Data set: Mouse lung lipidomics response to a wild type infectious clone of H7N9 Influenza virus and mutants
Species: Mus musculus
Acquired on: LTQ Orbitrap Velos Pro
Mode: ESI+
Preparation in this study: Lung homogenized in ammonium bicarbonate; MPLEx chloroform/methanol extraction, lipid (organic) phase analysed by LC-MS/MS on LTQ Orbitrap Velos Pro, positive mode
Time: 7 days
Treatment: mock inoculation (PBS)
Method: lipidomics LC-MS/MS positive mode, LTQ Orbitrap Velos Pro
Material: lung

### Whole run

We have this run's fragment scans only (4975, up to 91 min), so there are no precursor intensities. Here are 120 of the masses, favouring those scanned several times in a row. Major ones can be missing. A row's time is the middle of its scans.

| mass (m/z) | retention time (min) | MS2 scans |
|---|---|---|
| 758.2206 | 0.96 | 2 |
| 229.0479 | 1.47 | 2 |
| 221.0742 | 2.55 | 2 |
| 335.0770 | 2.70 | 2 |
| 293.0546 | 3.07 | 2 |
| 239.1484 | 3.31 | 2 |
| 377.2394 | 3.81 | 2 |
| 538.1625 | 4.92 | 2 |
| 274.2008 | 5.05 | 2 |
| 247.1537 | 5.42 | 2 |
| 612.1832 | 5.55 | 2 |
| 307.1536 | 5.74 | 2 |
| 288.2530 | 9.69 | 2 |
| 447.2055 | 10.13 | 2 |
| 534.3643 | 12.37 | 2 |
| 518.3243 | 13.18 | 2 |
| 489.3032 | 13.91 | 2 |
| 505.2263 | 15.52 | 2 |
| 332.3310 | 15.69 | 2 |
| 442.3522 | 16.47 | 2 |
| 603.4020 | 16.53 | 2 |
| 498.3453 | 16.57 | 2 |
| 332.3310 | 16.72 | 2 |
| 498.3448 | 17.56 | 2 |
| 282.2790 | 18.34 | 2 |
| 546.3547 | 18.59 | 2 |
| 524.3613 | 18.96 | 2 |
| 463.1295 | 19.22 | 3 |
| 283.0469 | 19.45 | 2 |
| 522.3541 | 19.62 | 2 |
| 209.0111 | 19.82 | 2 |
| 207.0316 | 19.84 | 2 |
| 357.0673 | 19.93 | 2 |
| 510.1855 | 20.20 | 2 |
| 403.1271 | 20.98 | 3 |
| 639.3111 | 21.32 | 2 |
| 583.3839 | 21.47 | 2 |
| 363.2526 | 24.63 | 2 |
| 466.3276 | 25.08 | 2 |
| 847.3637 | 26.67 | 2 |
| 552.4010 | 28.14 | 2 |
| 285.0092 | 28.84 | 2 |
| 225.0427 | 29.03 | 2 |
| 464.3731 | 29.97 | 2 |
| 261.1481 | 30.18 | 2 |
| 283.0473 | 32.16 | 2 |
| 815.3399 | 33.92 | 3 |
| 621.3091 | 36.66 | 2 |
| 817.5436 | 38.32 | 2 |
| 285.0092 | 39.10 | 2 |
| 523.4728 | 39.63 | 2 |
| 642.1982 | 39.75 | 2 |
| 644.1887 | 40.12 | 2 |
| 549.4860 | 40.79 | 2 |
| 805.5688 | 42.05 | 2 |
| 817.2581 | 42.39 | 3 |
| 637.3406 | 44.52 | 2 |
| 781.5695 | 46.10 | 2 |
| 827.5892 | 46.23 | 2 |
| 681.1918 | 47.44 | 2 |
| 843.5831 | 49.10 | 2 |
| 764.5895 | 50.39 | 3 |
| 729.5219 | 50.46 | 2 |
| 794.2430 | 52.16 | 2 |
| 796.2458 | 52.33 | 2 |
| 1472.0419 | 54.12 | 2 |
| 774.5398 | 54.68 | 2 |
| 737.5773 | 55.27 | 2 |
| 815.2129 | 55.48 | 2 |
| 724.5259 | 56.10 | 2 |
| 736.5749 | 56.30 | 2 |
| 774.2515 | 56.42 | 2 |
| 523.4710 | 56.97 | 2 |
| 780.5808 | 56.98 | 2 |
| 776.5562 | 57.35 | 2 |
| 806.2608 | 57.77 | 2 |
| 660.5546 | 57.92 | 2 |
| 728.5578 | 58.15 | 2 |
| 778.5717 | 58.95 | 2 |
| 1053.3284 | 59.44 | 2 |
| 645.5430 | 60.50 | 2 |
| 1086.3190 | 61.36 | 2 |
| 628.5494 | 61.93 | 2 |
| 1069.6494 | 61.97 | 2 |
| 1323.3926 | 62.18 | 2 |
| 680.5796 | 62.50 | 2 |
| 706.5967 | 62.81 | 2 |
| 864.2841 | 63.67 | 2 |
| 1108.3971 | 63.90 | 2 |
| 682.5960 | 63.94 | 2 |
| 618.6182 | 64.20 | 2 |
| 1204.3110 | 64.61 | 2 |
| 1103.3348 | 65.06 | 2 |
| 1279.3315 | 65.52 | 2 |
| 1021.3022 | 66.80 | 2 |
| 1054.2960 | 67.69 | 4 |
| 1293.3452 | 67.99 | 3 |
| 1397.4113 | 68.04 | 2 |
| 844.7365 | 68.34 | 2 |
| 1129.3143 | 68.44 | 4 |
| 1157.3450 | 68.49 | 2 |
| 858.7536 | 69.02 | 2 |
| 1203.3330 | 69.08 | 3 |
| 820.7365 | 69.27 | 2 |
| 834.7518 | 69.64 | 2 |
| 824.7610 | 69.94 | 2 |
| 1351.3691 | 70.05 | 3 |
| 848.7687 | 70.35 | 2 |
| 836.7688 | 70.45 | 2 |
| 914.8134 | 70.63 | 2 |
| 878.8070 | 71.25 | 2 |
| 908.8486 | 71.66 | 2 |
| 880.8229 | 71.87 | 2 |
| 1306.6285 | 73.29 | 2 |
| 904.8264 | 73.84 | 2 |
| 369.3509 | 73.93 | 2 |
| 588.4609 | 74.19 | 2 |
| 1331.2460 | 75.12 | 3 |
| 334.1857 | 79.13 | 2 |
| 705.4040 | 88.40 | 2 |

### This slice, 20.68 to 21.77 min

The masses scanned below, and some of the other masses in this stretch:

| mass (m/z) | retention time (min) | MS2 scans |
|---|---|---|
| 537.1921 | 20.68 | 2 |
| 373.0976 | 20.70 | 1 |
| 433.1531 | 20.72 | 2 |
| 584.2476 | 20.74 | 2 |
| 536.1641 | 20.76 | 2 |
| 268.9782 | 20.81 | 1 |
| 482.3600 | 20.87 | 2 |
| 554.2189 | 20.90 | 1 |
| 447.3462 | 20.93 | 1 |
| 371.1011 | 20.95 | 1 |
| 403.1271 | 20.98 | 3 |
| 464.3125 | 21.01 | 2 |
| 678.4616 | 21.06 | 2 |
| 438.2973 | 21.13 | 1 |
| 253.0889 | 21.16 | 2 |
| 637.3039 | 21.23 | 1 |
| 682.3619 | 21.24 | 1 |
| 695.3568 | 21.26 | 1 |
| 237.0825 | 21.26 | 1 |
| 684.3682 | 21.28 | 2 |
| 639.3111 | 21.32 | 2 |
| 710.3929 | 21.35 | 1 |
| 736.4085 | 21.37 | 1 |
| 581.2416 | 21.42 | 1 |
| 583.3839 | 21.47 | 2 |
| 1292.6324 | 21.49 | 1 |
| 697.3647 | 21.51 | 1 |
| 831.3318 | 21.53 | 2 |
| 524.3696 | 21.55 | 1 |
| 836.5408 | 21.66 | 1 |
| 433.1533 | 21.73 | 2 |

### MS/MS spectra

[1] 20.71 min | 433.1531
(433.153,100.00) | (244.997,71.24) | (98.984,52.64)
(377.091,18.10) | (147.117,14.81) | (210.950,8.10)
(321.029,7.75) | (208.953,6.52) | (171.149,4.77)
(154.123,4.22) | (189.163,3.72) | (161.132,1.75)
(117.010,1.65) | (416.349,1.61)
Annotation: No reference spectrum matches. No confident formula. Mass differences fit C4H8 to 377.091. Small ions: 171.149 C9H19N2O+, 154.123 C9H16NO+, 147.117 C11H15+.

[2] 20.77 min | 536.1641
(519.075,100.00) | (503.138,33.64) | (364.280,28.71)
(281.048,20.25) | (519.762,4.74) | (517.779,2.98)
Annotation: Reads as siloxane background ion. A better scan would help confirm this.

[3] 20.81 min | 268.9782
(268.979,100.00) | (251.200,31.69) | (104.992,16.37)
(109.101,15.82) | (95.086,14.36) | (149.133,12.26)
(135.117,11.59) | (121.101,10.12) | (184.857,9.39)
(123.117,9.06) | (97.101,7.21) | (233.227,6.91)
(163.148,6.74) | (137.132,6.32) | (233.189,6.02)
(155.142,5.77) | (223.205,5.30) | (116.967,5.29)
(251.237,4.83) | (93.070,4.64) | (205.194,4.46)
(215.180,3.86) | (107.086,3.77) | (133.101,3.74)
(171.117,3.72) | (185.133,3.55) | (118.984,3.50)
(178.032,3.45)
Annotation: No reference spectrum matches. No confident formula.

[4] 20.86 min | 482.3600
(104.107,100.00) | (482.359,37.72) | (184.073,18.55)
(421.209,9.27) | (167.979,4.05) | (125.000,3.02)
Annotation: Likely the lipid LPC O-16:0 (C24H52NO6P, [M+H]+).
Peak formulas, by exact mass:
m/z 104.107 C5H14NO+
m/z 184.073 C5H15NO4P+
m/z 482.359 precursor

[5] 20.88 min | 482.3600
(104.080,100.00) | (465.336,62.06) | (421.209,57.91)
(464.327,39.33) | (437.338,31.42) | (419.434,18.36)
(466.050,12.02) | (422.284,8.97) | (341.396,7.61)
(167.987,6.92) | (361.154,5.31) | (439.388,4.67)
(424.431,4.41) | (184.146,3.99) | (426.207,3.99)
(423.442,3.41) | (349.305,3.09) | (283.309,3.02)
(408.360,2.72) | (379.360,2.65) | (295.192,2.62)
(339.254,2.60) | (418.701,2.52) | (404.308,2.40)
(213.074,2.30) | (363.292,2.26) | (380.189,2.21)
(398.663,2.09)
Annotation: The ion is C24H53NO6P+. A better scan would help confirm this. Some main peaks are unassigned, so the spectrum may be mixed.

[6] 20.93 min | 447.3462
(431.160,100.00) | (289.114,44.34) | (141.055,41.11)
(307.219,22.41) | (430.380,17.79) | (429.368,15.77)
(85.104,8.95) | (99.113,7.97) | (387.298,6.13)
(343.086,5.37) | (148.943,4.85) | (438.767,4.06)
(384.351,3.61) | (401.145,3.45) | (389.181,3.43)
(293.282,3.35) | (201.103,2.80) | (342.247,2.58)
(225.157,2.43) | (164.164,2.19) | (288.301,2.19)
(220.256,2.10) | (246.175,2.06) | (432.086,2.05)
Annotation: Tentative composition C28H47O4+. Some main peaks are unassigned, so the spectrum may be mixed.

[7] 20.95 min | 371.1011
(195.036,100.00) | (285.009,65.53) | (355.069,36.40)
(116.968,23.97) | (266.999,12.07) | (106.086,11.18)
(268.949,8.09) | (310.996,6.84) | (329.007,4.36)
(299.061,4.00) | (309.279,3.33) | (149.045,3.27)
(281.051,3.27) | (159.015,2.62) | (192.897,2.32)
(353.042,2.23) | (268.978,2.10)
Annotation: Reads as siloxane background ion.

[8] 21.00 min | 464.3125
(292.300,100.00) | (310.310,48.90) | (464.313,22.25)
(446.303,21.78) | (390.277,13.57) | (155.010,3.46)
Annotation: Lipid LPE O-18:2 (C23H46NO6P, [M+H]+); chains and positions are not fixed.
Peak formulas, by exact mass:
m/z 292.300 C20H38N+
m/z 310.310 C20H40NO+
m/z 390.277 C20H41NO4P+ (loss of C3H6O2)
m/z 446.303 C23H45NO5P+ (loss of H2O)
m/z 464.313 precursor

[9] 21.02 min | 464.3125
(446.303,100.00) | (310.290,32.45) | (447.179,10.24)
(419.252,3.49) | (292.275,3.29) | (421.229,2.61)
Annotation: Lipid LPE O-18:2 (C23H46NO6P, [M+H]+); chains and positions are not fixed. A better scan would help confirm this.
Peak formulas, by exact mass:
m/z 446.303 C23H45NO5P+ (loss of H2O)

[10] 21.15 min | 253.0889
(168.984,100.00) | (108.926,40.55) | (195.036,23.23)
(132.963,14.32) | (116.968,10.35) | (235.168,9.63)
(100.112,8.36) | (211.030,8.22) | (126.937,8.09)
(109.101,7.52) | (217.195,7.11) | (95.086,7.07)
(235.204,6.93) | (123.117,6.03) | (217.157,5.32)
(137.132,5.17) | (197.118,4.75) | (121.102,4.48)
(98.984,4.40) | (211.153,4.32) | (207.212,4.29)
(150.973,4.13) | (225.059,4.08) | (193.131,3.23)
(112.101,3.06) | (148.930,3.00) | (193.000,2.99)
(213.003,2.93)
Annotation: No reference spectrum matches. No confident formula. Small ions: 123.117 C9H15+, 109.101 C8H13+, 95.086 C7H11+.

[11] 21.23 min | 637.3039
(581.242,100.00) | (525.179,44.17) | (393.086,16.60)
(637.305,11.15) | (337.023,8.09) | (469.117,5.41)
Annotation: [M+H]+ of C33H50O8P2; best candidate, uncertain: CC(C)(C)c1ccc(OP2(=O)OCC3(CO2)COP(=O)(Oc2ccc(C(C)(C)C)cc2C(C)(C)C)OC3)c(C(C)(C)C)c1. A better scan would help confirm this.
Peak formulas, by exact mass:
m/z 337.023 C11H15O8P2+
m/z 393.086 C15H23O8P2+
m/z 469.117 C21H27O8P2+
m/z 525.179 C25H35O8P2+
m/z 581.242 C29H43O8P2+ (loss of C4H8)
m/z 637.305 precursor
Possible structures for C33H50O8P2 [M+H]+ (probability):
CC(C)(C)c1ccc(OP2(=O)OCC3(CO2)COP(=O)(Oc2ccc(C(C)(C)C)cc2C(C)(C)C)OC3)c(C(C)(C)C)c1: 0.60
something else: 0.40

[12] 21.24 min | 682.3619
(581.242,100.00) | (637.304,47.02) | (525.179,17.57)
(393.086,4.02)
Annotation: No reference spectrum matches. Ranked ion formulas (unconfirmed): C31H56NO15+ 0.50; C35H56NO10S+ 0.14. Mass differences fit C2H7N to 637.304.

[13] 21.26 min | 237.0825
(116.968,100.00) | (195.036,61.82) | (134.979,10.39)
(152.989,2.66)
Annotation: Reads as inorganic or metal-containing ion.

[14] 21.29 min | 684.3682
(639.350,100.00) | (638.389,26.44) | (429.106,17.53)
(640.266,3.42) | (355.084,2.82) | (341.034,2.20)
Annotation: Reads as siloxane background ion. A better scan would help confirm this.

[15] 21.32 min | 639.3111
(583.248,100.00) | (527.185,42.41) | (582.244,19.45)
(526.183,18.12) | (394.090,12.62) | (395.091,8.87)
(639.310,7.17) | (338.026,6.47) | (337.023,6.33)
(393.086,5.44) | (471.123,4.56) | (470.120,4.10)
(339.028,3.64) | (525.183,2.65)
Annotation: Precursor ion composition C31H38F3N10O2+; no structure assigned.
Peak formulas, by exact mass:
m/z 393.086 C22H12F3N2O2+
m/z 395.091 C16H9F2N10O+
m/z 471.123 C19H14F3N10O2+
m/z 527.185 C23H22F3N10O2+
m/z 582.244 C27H29F3N10O2+•
m/z 583.248 C27H30F3N10O2+ (loss of C4H8)
m/z 639.310 precursor

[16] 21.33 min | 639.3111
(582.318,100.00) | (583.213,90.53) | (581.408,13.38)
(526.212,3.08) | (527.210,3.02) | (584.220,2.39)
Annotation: Tentative composition C33H51O8P2+. The selected precursor is its M+2 isotope peak.

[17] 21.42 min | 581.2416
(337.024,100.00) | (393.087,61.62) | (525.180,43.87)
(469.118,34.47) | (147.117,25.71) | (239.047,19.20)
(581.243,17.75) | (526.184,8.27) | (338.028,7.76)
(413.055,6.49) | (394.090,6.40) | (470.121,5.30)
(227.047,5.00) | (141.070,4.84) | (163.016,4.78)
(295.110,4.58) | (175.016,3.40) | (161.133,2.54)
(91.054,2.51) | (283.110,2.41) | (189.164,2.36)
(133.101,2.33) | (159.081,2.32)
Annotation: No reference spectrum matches. No confident formula. Mass differences fit C4H8 to 525.180. Small ions: 147.117 C11H15+.

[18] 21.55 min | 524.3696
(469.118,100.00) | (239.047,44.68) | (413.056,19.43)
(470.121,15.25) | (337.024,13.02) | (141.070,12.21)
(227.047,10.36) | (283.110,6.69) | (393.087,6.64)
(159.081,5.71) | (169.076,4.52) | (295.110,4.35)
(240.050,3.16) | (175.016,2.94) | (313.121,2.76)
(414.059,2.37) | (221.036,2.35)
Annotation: The ion is C26H55NO7P+. Some main peaks are unassigned, so the spectrum may be mixed.

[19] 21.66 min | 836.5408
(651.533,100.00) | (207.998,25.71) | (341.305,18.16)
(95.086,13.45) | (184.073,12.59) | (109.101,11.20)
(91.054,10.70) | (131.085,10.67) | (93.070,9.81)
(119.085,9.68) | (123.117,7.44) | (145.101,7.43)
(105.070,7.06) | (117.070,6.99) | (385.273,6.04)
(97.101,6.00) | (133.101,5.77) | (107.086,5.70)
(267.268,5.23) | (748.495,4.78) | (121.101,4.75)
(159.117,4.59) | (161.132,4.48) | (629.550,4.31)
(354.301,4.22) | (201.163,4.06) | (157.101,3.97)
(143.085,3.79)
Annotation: [M+H]+ of PS 40:6, C46H78NO10P (rule-based lipid annotation).
Peak formulas, by exact mass:
m/z 91.054 C7H7+
m/z 93.070 C7H9+
m/z 95.086 C7H11+
m/z 97.101 C7H13+
m/z 105.070 C8H9+
m/z 107.086 C8H11+
m/z 109.101 C8H13+
m/z 117.070 C9H9+
m/z 119.085 C9H11+
m/z 121.101 C9H13+
m/z 123.117 C9H15+
m/z 131.085 C10H11+
m/z 133.101 C10H13+
m/z 145.101 C11H13+
m/z 159.117 C12H15+
m/z 161.132 C12H17+
m/z 201.163 C15H21+
m/z 267.268 C18H35O+
m/z 341.305 C21H41O3+
m/z 354.301 C21H40NO3+
m/z 629.550 C41H73O4+

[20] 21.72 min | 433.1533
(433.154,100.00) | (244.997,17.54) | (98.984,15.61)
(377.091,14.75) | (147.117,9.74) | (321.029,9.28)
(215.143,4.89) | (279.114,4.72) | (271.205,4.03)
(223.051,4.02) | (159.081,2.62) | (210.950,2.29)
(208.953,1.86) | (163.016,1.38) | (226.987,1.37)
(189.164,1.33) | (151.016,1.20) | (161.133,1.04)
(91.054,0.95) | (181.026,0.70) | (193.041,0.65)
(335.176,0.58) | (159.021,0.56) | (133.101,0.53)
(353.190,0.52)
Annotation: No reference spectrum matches. Ranked ion formulas (unconfirmed): C24H27NaO4P+ 0.10. Mass differences fit C4H8 to 377.091. Small ions: 161.133 C12H17+, 147.117 C11H15+, 91.054 C7H7+.

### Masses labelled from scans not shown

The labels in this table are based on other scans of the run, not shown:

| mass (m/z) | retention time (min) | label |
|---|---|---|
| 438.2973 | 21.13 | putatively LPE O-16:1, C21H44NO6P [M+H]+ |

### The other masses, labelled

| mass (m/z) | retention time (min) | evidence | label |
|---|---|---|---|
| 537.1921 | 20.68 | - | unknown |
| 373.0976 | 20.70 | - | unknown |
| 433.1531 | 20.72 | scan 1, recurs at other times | unknown (perhaps background, or a peak's tail) |
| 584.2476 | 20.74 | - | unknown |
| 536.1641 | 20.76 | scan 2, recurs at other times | probably a siloxane background ion (perhaps background, or a peak's tail) |
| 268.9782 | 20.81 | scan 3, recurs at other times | unknown (perhaps background, or a peak's tail) |
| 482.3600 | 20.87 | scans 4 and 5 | likely LPC O-16:0, C24H52NO6P [M+H]+ |
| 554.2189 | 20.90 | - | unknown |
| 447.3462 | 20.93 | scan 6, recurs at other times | tentatively C28H47O4+ (the spectrum may be mixed) (perhaps background, or a peak's tail) |
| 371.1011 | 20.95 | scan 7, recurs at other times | probably a siloxane background ion (perhaps background, or a peak's tail) |
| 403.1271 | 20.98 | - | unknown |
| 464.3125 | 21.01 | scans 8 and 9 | LPE O-18:2, C23H46NO6P [M+H]+ |
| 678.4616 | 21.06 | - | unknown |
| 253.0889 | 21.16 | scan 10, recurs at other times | unknown (perhaps background, or a peak's tail) |
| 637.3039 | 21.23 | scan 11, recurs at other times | tentatively CC(C)(C)c1ccc(OP2(=O)OCC3(CO2)COP(=O)(Oc2ccc(C(C)(C)C)cc2C(C)(C)C)OC3)c(C(C)(C)C)c1, C33H50O8P2 [M+H]+, usually a lab contaminant (perhaps background, or a peak's tail) |
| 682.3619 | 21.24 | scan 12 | unknown |
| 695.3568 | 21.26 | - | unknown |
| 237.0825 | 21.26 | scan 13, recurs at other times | probably an inorganic or metal-containing ion (perhaps background, or a peak's tail) |
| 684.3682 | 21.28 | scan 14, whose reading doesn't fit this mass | unknown |
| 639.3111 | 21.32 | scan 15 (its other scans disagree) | C31H38F3N10O2+ |
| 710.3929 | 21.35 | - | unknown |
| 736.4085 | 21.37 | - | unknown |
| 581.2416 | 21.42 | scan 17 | unknown |
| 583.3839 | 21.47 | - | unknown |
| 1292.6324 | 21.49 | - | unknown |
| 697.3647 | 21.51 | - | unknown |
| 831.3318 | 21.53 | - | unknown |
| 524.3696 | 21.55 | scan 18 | probably C26H55NO7P+ (the spectrum may be mixed) |
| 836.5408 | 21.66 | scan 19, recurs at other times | PS 40:6, C46H78NO10P [M+H]+ (perhaps background, or a peak's tail) |
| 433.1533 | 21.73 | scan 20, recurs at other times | unknown (perhaps background, or a peak's tail) |